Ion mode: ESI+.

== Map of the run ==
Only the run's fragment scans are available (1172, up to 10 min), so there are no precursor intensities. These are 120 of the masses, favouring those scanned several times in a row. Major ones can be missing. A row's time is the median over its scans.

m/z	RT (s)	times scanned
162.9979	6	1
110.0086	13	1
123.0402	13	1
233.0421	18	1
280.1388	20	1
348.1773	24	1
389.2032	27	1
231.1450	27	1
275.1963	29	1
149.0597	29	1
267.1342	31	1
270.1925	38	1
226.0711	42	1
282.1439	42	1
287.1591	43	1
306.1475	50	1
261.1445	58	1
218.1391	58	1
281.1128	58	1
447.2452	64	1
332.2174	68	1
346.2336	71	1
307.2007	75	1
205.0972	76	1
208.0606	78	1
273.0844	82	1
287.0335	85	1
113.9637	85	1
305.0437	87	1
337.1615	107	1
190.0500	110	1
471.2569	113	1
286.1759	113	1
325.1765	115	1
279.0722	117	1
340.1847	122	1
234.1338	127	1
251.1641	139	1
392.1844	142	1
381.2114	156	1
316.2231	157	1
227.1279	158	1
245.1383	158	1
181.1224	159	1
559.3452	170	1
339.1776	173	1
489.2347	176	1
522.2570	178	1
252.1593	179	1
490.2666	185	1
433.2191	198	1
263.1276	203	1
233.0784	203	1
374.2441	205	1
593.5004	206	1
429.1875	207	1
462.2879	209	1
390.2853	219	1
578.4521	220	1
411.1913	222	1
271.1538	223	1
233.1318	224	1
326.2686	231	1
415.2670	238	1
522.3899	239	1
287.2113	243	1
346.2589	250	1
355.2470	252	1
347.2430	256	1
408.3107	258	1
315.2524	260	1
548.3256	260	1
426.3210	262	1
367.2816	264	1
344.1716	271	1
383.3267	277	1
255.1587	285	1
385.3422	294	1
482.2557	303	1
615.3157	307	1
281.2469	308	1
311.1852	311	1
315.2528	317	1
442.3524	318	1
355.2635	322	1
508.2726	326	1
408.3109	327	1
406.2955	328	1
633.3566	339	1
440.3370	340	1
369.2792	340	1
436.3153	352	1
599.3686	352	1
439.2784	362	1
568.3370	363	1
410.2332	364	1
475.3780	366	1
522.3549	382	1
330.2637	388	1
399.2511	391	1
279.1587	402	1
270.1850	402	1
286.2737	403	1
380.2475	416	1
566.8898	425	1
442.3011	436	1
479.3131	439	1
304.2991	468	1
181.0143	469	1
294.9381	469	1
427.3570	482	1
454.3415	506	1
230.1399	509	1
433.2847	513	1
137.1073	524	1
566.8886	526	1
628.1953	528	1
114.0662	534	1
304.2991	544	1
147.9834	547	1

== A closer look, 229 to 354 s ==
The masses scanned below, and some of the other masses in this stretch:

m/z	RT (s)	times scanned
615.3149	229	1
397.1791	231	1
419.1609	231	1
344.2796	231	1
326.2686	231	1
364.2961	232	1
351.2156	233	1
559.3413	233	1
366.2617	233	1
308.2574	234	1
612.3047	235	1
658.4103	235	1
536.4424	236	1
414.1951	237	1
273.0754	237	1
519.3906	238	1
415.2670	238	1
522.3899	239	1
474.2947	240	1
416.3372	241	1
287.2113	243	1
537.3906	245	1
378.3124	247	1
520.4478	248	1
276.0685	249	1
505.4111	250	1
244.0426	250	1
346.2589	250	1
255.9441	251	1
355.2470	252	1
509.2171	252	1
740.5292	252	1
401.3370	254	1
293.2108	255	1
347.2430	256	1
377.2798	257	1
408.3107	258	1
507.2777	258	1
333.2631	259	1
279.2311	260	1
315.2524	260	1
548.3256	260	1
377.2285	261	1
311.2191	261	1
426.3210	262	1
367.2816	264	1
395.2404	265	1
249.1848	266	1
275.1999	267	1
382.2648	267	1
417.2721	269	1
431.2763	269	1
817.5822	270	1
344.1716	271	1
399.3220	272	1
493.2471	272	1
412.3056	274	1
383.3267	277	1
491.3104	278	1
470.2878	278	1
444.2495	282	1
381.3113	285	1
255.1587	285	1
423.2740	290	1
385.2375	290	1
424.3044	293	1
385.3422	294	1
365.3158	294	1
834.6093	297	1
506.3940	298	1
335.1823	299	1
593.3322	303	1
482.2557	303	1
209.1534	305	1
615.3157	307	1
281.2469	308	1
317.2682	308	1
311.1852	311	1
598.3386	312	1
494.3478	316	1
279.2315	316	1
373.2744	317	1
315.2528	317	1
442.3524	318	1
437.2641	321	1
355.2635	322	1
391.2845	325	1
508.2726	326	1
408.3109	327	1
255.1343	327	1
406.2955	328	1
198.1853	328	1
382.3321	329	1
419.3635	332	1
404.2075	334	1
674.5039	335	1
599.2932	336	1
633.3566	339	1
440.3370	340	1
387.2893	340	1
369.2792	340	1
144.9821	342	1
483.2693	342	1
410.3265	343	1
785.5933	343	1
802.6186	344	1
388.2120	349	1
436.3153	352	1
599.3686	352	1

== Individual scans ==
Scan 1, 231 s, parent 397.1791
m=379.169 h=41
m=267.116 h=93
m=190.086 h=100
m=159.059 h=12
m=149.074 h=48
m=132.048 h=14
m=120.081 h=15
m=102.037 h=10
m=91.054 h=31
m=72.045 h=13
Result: Likely formula C19H28N2O5S ([M+H]+, ion C19H29N2O5S+).
Ranked candidates for C19H28N2O5S [M+H]+:
CC(C)(CO)C(O)C(=O)NCCC(=O)NCCSC(=O)Cc1ccccc1 (in silico) 0.24
something else 0.76

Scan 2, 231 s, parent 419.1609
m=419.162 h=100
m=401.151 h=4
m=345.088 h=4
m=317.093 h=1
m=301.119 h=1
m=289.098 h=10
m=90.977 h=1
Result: Comes out with scan 1, and together they fit one molecule, C19H28N2O5S, as [M+H]+ there and [M+Na]+ here. That would make the ion C19H28N2NaO5S+.
Ranked candidates for C19H28N2O5S [M+Na]+:
CC(C)(CO)C(O)C(=O)NCCC(=O)NCCSC(=O)Cc1ccccc1 (in silico) 0.21
something else 0.79

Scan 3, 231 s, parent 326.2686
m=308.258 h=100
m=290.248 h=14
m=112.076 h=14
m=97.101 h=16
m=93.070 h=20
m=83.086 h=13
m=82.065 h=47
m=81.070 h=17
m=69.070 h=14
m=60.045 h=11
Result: Losses from the precursor: H2O to 308.258, 2 H2O to 290.248. Fragments: 308.258 C19H34NO2+, 93.070 C7H9+, 82.065 C5H8N+, 81.070 C6H9+. Tentatively the lipid SPB 19:3;O3 (C19H35NO3, [M+H]+).

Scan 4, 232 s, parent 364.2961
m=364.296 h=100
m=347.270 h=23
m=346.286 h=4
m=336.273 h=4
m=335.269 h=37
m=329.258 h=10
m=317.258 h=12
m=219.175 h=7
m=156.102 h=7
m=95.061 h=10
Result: Ion formula C21H38N3O2+; adduct and structure open.

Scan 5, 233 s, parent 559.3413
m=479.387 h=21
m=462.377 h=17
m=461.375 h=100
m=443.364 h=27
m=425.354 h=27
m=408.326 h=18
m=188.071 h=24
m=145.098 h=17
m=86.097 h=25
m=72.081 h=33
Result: Losses from the precursor: SO3 to 479.387. Likely formula C28H50N2O7S ([M+H]+, ion C28H51N2O7S+). Likely class: Steroids and steroid derivatives. A better scan would help confirm this.
Ranked candidates for C28H50N2O7S [M+H]+:
CC(CCC(=O)NCCCCN)C1CCC2C3C(O)CC4CC(OS(=O)(=O)O)CCC4(C)C3CC(O)C12C (in silico) 0.14
CC(CCC(=O)NCCCCN)C1CCC2C3C(O)CC4CC(O)CCC4(C)C3CC(OS(=O)(=O)O)C12C (in silico) 0.03
something else 0.83

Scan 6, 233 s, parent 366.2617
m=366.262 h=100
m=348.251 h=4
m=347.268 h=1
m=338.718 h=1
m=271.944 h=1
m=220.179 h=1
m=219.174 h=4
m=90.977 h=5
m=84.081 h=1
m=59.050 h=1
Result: Losses from the precursor: H2O to 348.251. Best ion formula, uncertain: C19H37NNaO4+. A better scan would help confirm this.

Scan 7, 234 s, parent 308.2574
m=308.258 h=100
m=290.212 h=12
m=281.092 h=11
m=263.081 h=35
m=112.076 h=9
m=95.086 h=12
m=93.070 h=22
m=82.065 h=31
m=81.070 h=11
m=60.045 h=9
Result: Comes out with scan 3, and the two masses fit one molecule, C19H35NO3, as [M+H]+ there and [M+H-H2O]+ here. The ion is then C19H34NO2+.

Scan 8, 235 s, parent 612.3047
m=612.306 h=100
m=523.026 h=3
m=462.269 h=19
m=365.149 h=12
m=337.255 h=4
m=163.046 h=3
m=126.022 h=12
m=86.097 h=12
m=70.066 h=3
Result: Small ions: 86.097 C5H12N+, 70.066 C4H8N+. Commonly read as 86.097 (leucine or isoleucine immonium), 70.066 (proline immonium), though other structures fit. No formula scored well. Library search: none.

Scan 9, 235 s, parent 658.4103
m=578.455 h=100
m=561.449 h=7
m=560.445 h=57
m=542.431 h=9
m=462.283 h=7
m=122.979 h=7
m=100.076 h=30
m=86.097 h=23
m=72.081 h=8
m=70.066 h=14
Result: Losses from the precursor: SO3 to 578.455. Best ion formula, uncertain: C33H60N3O8S+.
Ranked candidates for C33H59N3O8S [M+H]+:
CC(=O)NCCCCNCCCNC(=O)CCC(C)C1CCC2C3C(O)CC4CC(OS(=O)(=O)O)CCC4(C)C3CC(O)C12C (in silico) 0.08
CC(=O)NCCCNCCCCNC(=O)CCC(C)C1CCC2C3C(O)CC4CC(OS(=O)(=O)O)CCC4(C)C3CC(O)C12C (in silico) 0.04
CC(=O)NCCCCNCCCNC(=O)CCC(C)C1CCC2C3C(OS(=O)(=O)O)CC4CC(O)CCC4(C)C3CC(O)C12C (in silico) 0.03
something else 0.85

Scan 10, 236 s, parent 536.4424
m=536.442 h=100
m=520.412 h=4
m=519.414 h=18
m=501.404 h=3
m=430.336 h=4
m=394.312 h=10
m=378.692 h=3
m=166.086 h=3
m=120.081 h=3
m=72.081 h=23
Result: Fragment formulas: 520.412 C30H54N3O4+, 519.414 C31H55N2O4+, 501.404 C31H53N2O3+, 166.086 C9H12NO2+, 120.081 C8H10N+, 72.081 C4H10N+. Ion formula C31H58N3O4+; adduct and structure open. Likely class: Steroids and steroid derivatives.

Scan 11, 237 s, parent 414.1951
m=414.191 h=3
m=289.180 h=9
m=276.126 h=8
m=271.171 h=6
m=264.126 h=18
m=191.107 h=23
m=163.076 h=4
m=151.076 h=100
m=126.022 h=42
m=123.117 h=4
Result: Fragment formulas: 151.076 C9H11O2+, 126.022 C2H8NO3S+. Likely formula C20H31NO6S ([M+H]+, ion C20H32NO6S+).
Ranked candidates for C20H31NO6S [M+H]+:
Cc1c(O)cc2c(c1C)OC(C)(CCCC(C)C(=O)NCCS(=O)(=O)O)CC2 (in silico) 0.21
something else 0.79

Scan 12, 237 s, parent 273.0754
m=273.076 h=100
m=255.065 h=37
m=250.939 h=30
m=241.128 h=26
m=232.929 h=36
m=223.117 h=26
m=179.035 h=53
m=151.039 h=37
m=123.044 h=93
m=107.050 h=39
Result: Likely formula C15H12O5 ([M+H]+, ion C15H13O5+). Likely class: Isoflavonoids.
Ranked candidates for C15H12O5 [M+H]+:
BIDD:ER0071, O=C1c2c(O)cc(O)cc2OCC1c1ccc(O)cc1 0.52
6-Hydroxydihydrodaidzein, O=C1c2cc(O)c(O)cc2OCC1c1ccc(O)cc1 0.18
8-Hydroxydihydrodaidzein, O=C1c2ccc(O)c(O)c2OCC1c1ccc(O)cc1 0.05
7,8-dihydroxy-3-(4-hydroxyphenyl)-3,4-dihydrochromen-2-one, O=C1Oc2c(ccc(O)c2O)CC1c1ccc(O)cc1 0.04
something else 0.21

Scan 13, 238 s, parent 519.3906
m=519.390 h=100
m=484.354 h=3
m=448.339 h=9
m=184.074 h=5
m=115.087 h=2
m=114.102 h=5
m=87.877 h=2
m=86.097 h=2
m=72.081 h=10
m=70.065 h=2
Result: Losses from the precursor: H2O + NH3 to 484.354. Small ions: 115.087 C5H11N2O+, 114.102 C5H12N3+, 86.097 C5H12N+, 72.081 C4H10N+, 70.065 C4H8N+. Commonly read as 70.065 (proline immonium), though other structures fit. No formula scored well. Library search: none.

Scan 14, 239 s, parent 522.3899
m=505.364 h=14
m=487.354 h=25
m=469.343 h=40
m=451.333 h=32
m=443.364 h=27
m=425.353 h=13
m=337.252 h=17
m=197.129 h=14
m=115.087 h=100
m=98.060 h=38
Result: Assigned ions: 469.343 C29H45N2O3+, 115.087 C5H11N2O+. Level 3: related to the [M+H]+ ion of Citrulline-gMCA, CC(CCC(=O)NC(CCCNC(N)=O)C(=O)O)C1CCC2C3C(O)C(O)C4CC(O)CCC4(C)C3CCC12C, with -CO2 (-43.9898 Da). Likely C29H51N3O5, observed as [M+H]+. The scaffold is a hypothesis.

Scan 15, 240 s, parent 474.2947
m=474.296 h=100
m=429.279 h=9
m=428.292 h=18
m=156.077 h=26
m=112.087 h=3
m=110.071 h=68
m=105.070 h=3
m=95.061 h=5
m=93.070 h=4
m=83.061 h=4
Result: Ion formula C26H40N3O5+; adduct and structure open.

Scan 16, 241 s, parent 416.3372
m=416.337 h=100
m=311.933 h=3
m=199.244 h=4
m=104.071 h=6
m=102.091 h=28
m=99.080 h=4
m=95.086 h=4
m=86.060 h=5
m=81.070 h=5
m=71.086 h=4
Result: Best ion formula, uncertain: C23H46NO5+.
Ranked candidates:
CCCCCCCCOC(=O)CCCCCCCCC(=O)OCC(COC)NC as [M+H]+ 0.13
16-undec-10-enyl-1,4,7,10,13-pentaoxa-16-azacyclooctadecane, C=CCCCCCCCCCN1CCOCCOCCOCCOCCOCC1 as [M+H]+ 0.09
2-methoxyethyl (Z,12R)-12-acetyloxyoctadec-9-enoate, CCCCCCC(CC=CCCCCCCCC(=O)OCCOC)OC(C)=O as [M+NH4]+ 0.08
something else 0.70

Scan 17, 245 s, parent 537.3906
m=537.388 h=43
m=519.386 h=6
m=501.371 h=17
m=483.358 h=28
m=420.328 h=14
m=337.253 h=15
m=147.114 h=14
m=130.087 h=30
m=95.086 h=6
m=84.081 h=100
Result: Tentative: Lys-CA (C30H52N2O6, [M+H]+), C(CC(C)C1CCC2C3C(O)CC4CC(O)CCC4(C)C3CC(O)C12C)C(=O)NC(CCCCN)C(=O)O, or a close isomer. Ambiguous: Lys-bMCA (CC(CCC(=O)NC(CCCCN)C(=O)O)C1CCC2C3C(O)C(O)C4CC(O)CCC4(C)C3CCC12C) fits too.

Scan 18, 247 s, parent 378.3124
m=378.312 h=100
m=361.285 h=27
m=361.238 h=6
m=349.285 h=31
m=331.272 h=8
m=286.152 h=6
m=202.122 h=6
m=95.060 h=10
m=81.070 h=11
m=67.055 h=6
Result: Small ions: 95.060 C5H7N2+, 81.070 C6H9+, 67.055 C5H7+. Candidate ion formulas, none certain: C22H40N3O2+, score 0.84. If right, neutral C22H39N3O2, [M+H]+. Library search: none.

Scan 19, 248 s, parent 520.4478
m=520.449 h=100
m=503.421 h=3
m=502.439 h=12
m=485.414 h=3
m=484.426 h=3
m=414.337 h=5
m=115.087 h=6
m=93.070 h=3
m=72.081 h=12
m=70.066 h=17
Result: Ion formula C31H58N3O3+; adduct and structure open.

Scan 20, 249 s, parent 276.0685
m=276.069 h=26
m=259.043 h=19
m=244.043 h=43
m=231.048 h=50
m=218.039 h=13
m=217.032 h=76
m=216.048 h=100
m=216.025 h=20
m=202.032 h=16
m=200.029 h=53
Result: Assigned ions: 259.043 C14H11O3S+, 244.043 C13H10NO2S+, 231.048 C13H11O2S+, 217.032 C12H9O2S+, 216.048 C12H10NOS+. Ion formula C14H14NO3S+; adduct and structure open.

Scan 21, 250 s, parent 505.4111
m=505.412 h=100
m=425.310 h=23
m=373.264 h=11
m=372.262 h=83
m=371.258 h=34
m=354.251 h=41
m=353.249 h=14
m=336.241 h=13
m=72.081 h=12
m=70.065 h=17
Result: Small ions: 72.081 C4H10N+, 70.065 C4H8N+. Commonly read as 70.065 (proline immonium), though other structures fit. No formula scored well. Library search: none.

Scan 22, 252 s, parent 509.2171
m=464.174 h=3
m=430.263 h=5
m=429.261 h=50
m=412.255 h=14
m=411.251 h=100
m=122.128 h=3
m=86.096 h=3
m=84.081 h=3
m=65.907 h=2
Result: Assigned product ions: 429.261 C24H38NaO5+, 411.251 C24H36NaO4+. Likely formula C24H38O8S ([M+Na]+, ion C24H38NaO8S+). Likely class: Steroids and steroid derivatives.
Ranked candidates for C24H38O8S [M+Na]+:
CC(CCC(=O)O)C1CCC2C3C(O)CC4CC(OS(=O)(=O)O)CCC4(C)C3CC(=O)C12C (in silico) 0.13
CC(CCC(=O)O)C1CCC2C3C(OS(=O)(=O)O)CC4CC(=O)CCC4(C)C3CC(O)C12C 0.13
CC(CCC(=O)O)C1CCC2C3C(=O)CC4CC(O)CCC4(C)C3CC(OS(=O)(=O)O)C12C (in silico) 0.03
something else 0.71

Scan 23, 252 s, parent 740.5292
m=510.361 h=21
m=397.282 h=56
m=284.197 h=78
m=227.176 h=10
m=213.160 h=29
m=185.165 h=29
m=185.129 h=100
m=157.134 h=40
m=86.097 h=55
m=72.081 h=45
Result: Likely formula C37H69N7O8 ([M+H]+, ion C37H70N7O8+). Likely class: Carboxylic acids and derivatives.

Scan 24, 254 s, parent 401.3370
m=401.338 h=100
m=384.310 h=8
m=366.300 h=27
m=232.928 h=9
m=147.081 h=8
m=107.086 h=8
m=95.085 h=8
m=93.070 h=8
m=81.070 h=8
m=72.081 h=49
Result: Losses from the precursor: NH3 to 384.310, H2O + NH3 to 366.300. Best ion formula, uncertain: C22H45N2O4+.
Ranked candidates for C22H41NO4 [M+NH4]+:
CCCCCCCCC=CCCCCCCCC(=O)NC(CO)C(=O)OC 0.13
something else 0.87

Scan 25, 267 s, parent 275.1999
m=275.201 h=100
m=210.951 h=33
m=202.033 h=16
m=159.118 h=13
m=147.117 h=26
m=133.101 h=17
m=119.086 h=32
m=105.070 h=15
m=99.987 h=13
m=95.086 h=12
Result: Assigned product ions: 147.117 C11H15+, 119.086 C9H11+. Ion formula C18H27O2+; adduct and structure open.

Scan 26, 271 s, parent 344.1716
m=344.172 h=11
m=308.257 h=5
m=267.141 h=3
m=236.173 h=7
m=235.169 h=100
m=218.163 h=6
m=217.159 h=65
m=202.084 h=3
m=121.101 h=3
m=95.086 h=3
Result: Candidate ion formulas, none certain: C16H26NO7+, score 0.11. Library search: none.

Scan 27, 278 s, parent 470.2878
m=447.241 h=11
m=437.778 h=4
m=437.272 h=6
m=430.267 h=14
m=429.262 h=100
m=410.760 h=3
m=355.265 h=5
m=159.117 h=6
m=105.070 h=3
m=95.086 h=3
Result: Best ion formula, uncertain: C26H41NNaO5+. This ion alone may not settle the call.

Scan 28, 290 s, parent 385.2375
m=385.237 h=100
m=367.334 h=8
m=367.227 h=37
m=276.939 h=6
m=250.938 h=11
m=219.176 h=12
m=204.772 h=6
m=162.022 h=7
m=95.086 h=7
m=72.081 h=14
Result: Losses from the precursor: H2O to 367.227. Assigned product ions: 367.227 C24H31O3+, 95.086 C7H11+. Best ion formula, uncertain: C24H33O4+.

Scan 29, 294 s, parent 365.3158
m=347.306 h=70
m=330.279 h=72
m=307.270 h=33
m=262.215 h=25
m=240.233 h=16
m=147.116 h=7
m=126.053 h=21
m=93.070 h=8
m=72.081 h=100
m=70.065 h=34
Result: Losses from the precursor: H2O to 347.306, H2O + NH3 to 330.279. Tentatively the lipid FA 18:3;O amide of putrescine (C22H40N2O2, [M+H]+).

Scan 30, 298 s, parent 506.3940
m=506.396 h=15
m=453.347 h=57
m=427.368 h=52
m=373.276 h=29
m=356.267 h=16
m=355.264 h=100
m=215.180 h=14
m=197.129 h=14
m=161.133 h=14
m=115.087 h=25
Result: Assigned ions: 453.347 C29H45N2O2+, 427.368 C28H47N2O+. Best ion formula, uncertain: C29H52N3O4+. Likely class: Steroids and steroid derivatives.
Ranked candidates for C29H51N3O4 [M+H]+:
CC(CCC(=O)NCCCCNC(N)=O)C1CCC2C3CCC4CC(O)CCC4(C)C3CC(O)C12C 0.39
something else 0.61

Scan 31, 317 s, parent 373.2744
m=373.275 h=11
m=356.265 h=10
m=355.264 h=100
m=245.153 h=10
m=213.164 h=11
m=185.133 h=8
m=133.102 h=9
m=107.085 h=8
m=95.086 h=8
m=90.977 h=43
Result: Losses from the precursor: H2O to 355.264. Likely cholic acid, CC(CCC(=O)O)C1CCC2C3C(O)CC4CC(O)CCC4(C)C3CC(O)C12C or a close isomer (C24H40O5, [M+H-2H2O]+). Likely class: Steroids and steroid derivatives.
Ranked candidates:
cholic acid, CC(CCC(=O)O)C1CCC2C3C(O)CC4CC(O)CCC4(C)C3CC(O)C12C as [M+H-2H2O]+ 0.44
Apocholic acid, CC(CCC(=O)O)C1CCC2=C3CCC4CC(O)CCC4(C)C3CC(O)C21C as [M+H-H2O]+ 0.10
avicholic acid, CC(CCC(=O)O)C1C(O)CC2C3C(O)CC4CC(O)CCC4(C)C3CCC21C as [M+H-2H2O]+ 0.04
3alpha,12alpha,15alpha-Trihydroxy-5beta-cholan-24-oic Acid, CC(CCC(=O)O)C1CC(O)C2C3CCC4CC(O)CCC4(C)C3CC(O)C12C as [M+H-2H2O]+ 0.03
something else 0.39

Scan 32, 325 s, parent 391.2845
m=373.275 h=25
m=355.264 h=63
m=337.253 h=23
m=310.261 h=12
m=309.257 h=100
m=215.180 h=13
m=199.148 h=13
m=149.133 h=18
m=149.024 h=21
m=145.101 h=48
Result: Peaks explained: 373.275 C24H37O3+, 355.264 C24H35O2+, 337.253 C24H33O+, 309.257 C23H33+, 149.133 C11H17+, 145.101 C11H13+. C24H38O4, seen as [M+H]+. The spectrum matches 12-Ketolithocholic acid, CC(CCC(=O)O)C1CCC2C3CCC4CC(O)CCC4(C)C3CC(=O)C12C (MSI level 2). Compound class: Steroids and steroid derivatives.

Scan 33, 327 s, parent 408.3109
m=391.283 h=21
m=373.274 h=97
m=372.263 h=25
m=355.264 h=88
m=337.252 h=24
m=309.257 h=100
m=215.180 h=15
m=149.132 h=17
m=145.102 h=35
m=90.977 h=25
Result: Level 3: C24H38O4 | [M+NH4]+ | 12-Ketolithocholic acid or isomer | CC(CCC(=O)O)C1CCC2C3CCC4CC(O)CCC4(C)C3CC(=O)C12C

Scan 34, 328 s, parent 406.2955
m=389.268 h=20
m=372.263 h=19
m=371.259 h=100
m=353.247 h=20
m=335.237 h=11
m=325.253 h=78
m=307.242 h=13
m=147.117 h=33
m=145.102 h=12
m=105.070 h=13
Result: Ion formula C24H40NO4+; adduct and structure open. Likely class: Steroids and steroid derivatives.

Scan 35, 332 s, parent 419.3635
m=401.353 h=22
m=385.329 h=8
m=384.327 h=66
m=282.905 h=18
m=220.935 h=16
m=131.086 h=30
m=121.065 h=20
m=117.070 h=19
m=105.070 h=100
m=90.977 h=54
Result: Fragment formulas: 401.353 C26H45N2O+, 384.327 C26H42NO+, 131.086 C10H11+, 105.070 C8H9+. Ion formula C26H47N2O2+; adduct and structure open.

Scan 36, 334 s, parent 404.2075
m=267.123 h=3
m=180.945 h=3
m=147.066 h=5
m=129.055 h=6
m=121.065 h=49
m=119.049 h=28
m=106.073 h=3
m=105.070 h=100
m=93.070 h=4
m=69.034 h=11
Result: Likely formula C22H26O6 ([M+NH4]+, ion C22H30NO6+).
Ranked candidates for C22H26O6 [M+NH4]+:
Cc1ccc(C2OC3COC(c4ccc(C)cc4)OC3C(C(O)CO)O2)cc1 0.47
Cc1ccc(C2OCC(C(O)C(O)C3COC(c4ccc(C)cc4)O3)O2)cc1 0.09
Cc1ccccc1C1OC2COC(c3ccccc3C)OC2C(C(O)CO)O1 0.04
Cc1ccc(C2OCC(C3OC(c4ccc(C)cc4)OC3C(O)CO)O2)cc1 0.03
something else 0.37

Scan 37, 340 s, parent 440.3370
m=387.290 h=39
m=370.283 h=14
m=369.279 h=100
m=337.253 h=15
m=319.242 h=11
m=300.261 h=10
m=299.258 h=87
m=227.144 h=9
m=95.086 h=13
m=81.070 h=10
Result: Likely Cholic Acid, Methyl Ester, COC(=O)CCC(C)C1CCC2C3C(O)CC4CC(O)CCC4(C)C3CC(O)C12C or a close isomer (C25H42O5, [M+NH4]+). Likely class: Steroids and steroid derivatives.
Ranked candidates for C25H42O5 [M+NH4]+:
Cholic Acid, Methyl Ester, COC(=O)CCC(C)C1CCC2C3C(O)CC4CC(O)CCC4(C)C3CC(O)C12C 0.26
CC(CC(C)C1CCC2C3C(O)CC4CC(O)CCC4(C)C3CC(O)C12C)C(=O)O 0.06
COC(=O)CCC(C)C1CC(O)C2C3C(O)CC4CC(O)CCC4(C)C3CCC12C 0.03
something else 0.65

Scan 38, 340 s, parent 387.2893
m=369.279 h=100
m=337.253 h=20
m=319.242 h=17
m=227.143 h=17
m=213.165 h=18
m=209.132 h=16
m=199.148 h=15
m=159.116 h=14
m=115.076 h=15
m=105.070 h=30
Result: Comes out with scan 37, and the two masses fit one molecule, C25H42O5, as [M+NH4]+ there and [M+H-2H2O]+ here. So this ion is probably C25H39O3+.

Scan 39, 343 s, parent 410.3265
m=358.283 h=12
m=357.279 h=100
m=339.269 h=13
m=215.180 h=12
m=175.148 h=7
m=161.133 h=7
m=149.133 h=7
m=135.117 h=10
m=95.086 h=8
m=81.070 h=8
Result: Neutral formula C24H40O4 ([M+NH4]+); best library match Deoxycholic acid, SMILES CC(CCC(=O)O)C1CCC2C3CCC4CC(O)CCC4(C)C3CC(O)C12C. Could also be ChenoDeoxyCholic acid (CC(CCC(=O)O)C1CCC2C3C(O)CC4CC(O)CCC4(C)C3CCC12C).

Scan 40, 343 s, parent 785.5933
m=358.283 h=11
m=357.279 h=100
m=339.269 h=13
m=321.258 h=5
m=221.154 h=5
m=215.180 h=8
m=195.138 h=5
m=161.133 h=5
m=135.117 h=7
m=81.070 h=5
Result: Appears at about the same time as scan 39, and the two masses fit one molecule, C24H40O4, as [M+NH4]+ there and [2M+H]+ here. So this ion is probably C48H81O8+.

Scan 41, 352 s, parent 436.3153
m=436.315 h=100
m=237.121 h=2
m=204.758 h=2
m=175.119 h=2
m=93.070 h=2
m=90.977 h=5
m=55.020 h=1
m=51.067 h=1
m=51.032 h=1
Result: Best ion formula, uncertain: C22H43N3NaO4+. This ion alone may not settle the call.

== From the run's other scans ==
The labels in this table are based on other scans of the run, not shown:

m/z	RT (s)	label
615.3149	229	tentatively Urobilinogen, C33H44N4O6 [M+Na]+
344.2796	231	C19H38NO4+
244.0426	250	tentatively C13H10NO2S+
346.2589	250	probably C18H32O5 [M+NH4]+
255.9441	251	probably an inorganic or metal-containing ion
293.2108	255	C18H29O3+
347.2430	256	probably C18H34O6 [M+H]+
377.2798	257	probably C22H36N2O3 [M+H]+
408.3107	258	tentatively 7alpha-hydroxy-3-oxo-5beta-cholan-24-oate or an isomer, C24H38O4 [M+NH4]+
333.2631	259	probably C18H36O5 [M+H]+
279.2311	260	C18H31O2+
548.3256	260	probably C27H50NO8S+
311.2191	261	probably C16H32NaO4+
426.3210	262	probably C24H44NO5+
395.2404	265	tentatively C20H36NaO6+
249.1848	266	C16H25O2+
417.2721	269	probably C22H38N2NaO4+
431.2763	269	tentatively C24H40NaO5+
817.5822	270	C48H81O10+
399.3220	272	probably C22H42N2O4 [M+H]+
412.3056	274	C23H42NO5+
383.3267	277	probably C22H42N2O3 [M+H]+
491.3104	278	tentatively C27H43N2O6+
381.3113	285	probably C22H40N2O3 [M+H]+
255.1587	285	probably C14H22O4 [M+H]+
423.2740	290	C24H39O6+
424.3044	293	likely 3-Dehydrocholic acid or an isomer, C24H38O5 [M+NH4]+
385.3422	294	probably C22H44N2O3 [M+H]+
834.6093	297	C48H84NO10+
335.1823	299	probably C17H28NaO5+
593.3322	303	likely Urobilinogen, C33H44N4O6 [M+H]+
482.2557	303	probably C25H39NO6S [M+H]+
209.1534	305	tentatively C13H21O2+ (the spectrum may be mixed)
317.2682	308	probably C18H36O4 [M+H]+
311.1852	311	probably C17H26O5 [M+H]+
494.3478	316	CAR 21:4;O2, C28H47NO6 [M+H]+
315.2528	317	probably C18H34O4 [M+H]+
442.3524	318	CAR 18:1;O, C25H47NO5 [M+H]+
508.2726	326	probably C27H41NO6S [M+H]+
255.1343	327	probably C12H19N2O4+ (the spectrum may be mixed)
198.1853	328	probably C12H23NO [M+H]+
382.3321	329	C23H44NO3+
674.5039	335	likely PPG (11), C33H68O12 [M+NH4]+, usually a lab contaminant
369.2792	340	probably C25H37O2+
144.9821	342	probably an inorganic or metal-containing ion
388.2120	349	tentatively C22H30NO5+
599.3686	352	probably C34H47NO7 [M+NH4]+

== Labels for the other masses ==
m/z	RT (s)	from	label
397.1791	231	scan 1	probably C19H28N2O5S [M+H]+
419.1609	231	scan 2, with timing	probably [M+Na]+ of the molecule that gives 397.1791 (C19H28N2O5S)
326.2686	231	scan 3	tentatively SPB 19:3;O3, C19H35NO3 [M+H]+
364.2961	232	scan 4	C21H38N3O2+
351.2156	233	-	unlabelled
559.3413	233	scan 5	probably C28H50N2O7S [M+H]+
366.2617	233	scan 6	tentatively C19H37NNaO4+
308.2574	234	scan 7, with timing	probably [M+H-H2O]+ of the molecule that gives 326.2686 (tentatively SPB 19:3;O3)
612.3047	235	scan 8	unlabelled
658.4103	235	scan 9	tentatively C33H60N3O8S+
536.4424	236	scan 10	C31H58N3O4+
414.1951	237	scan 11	probably C20H31NO6S [M+H]+
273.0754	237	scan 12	probably C15H12O5 [M+H]+
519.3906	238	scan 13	unlabelled
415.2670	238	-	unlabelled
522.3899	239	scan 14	probably C29H51N3O5 [M+H]+
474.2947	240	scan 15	C26H40N3O5+
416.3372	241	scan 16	tentatively C23H46NO5+
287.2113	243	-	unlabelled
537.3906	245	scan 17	tentatively Lys-CA or an isomer, C30H52N2O6 [M+H]+
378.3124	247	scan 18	unlabelled
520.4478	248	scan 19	C31H58N3O3+
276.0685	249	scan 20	C14H14NO3S+
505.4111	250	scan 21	unlabelled
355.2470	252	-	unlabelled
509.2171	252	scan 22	probably C24H38O8S [M+Na]+
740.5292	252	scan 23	probably C37H69N7O8 [M+H]+
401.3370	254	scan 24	tentatively C22H45N2O4+
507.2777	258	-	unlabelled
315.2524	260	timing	probably [M+H-H2O]+ of the molecule that gives 333.2631 (C18H36O5)
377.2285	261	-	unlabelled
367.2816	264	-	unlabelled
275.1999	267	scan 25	C18H27O2+
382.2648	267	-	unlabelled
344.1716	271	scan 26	unlabelled
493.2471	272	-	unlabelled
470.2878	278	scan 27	tentatively C26H41NNaO5+
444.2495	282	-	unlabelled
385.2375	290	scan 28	tentatively C24H33O4+
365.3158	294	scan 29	tentatively FA 18:3;O amide of putrescine, C22H40N2O2 [M+H]+
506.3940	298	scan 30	tentatively C29H52N3O4+
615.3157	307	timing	probably [M+Na]+ of the molecule that gives 593.3322 (likely Urobilinogen)
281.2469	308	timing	probably [M+H-2H2O]+ of the molecule that gives 317.2682 (C18H36O4)
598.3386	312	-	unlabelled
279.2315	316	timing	probably [M+H-2H2O]+ of the molecule that gives 315.2528 (C18H34O4)
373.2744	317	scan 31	likely cholic acid or an isomer, C24H40O5 [M+H-2H2O]+
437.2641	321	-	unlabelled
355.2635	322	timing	probably [M+H-2H2O]+ of the molecule that gives 408.3109 (tentatively 12-Ketolithocholic acid or an isomer)
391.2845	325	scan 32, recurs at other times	putatively 12-Ketolithocholic acid, C24H38O4 [M+H]+ (perhaps background, or a peak's tail)
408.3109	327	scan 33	tentatively 12-Ketolithocholic acid or an isomer, C24H38O4 [M+NH4]+
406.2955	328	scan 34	C24H40NO4+
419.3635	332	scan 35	C26H47N2O2+
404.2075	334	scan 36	probably C22H26O6 [M+NH4]+
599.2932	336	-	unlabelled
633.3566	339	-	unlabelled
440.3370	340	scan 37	likely Cholic Acid, Methyl Ester or an isomer, C25H42O5 [M+NH4]+
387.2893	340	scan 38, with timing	probably [M+H-2H2O]+ of the molecule that gives 440.3370 (likely Cholic Acid, Methyl Ester or an isomer)
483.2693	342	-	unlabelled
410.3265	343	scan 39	putatively Deoxycholic acid or an isomer, C24H40O4 [M+NH4]+
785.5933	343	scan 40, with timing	probably [2M+H]+ of the molecule that gives 410.3265 (putatively Deoxycholic acid or an isomer)
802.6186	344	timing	probably [2M+NH4]+ of the molecule that gives 410.3265 (putatively Deoxycholic acid or an isomer)
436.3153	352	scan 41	tentatively C22H43N3NaO4+

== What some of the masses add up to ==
- At 231 s, 2 masses probably come from one molecule, C19H28N2O5S: 397.1791 [M+H]+ and 419.1609 [M+Na]+.
- At 231 s, 2 masses probably come from one molecule, tentatively SPB 19:3;O3 (C19H35NO3): 326.2686 [M+H]+ and 308.2574 [M+H-H2O]+.
- At 259 s, 2 masses probably come from one molecule, C18H36O5: 333.2631 [M+H]+ and 315.2524 [M+H-H2O]+.
- At 303 s, 2 masses probably come from one molecule, likely Urobilinogen (C33H44N4O6): 593.3322 [M+H]+ and 615.3157 [M+Na]+.
- At 308 s, 2 masses probably come from one molecule, C18H36O4: 317.2682 [M+H]+ and 281.2469 [M+H-2H2O]+.
- At 317 s, 2 masses probably come from one molecule, C18H34O4: 315.2528 [M+H]+ and 279.2315 [M+H-2H2O]+.
- At 327 s, 2 masses probably come from one molecule, tentatively 12-Ketolithocholic acid or an isomer (C24H38O4): 408.3109 [M+NH4]+ and 355.2635 [M+H-2H2O]+.
- At 340 s, 2 masses probably come from one molecule, likely Cholic Acid, Methyl Ester or an isomer (C25H42O5): 440.3370 [M+NH4]+ and 387.2893 [M+H-2H2O]+.
- At 343 s, 3 masses probably come from one molecule, putatively Deoxycholic acid or an isomer (C24H40O4): 410.3265 [M+NH4]+, 785.5933 [2M+H]+ and 802.6186 [2M+NH4]+.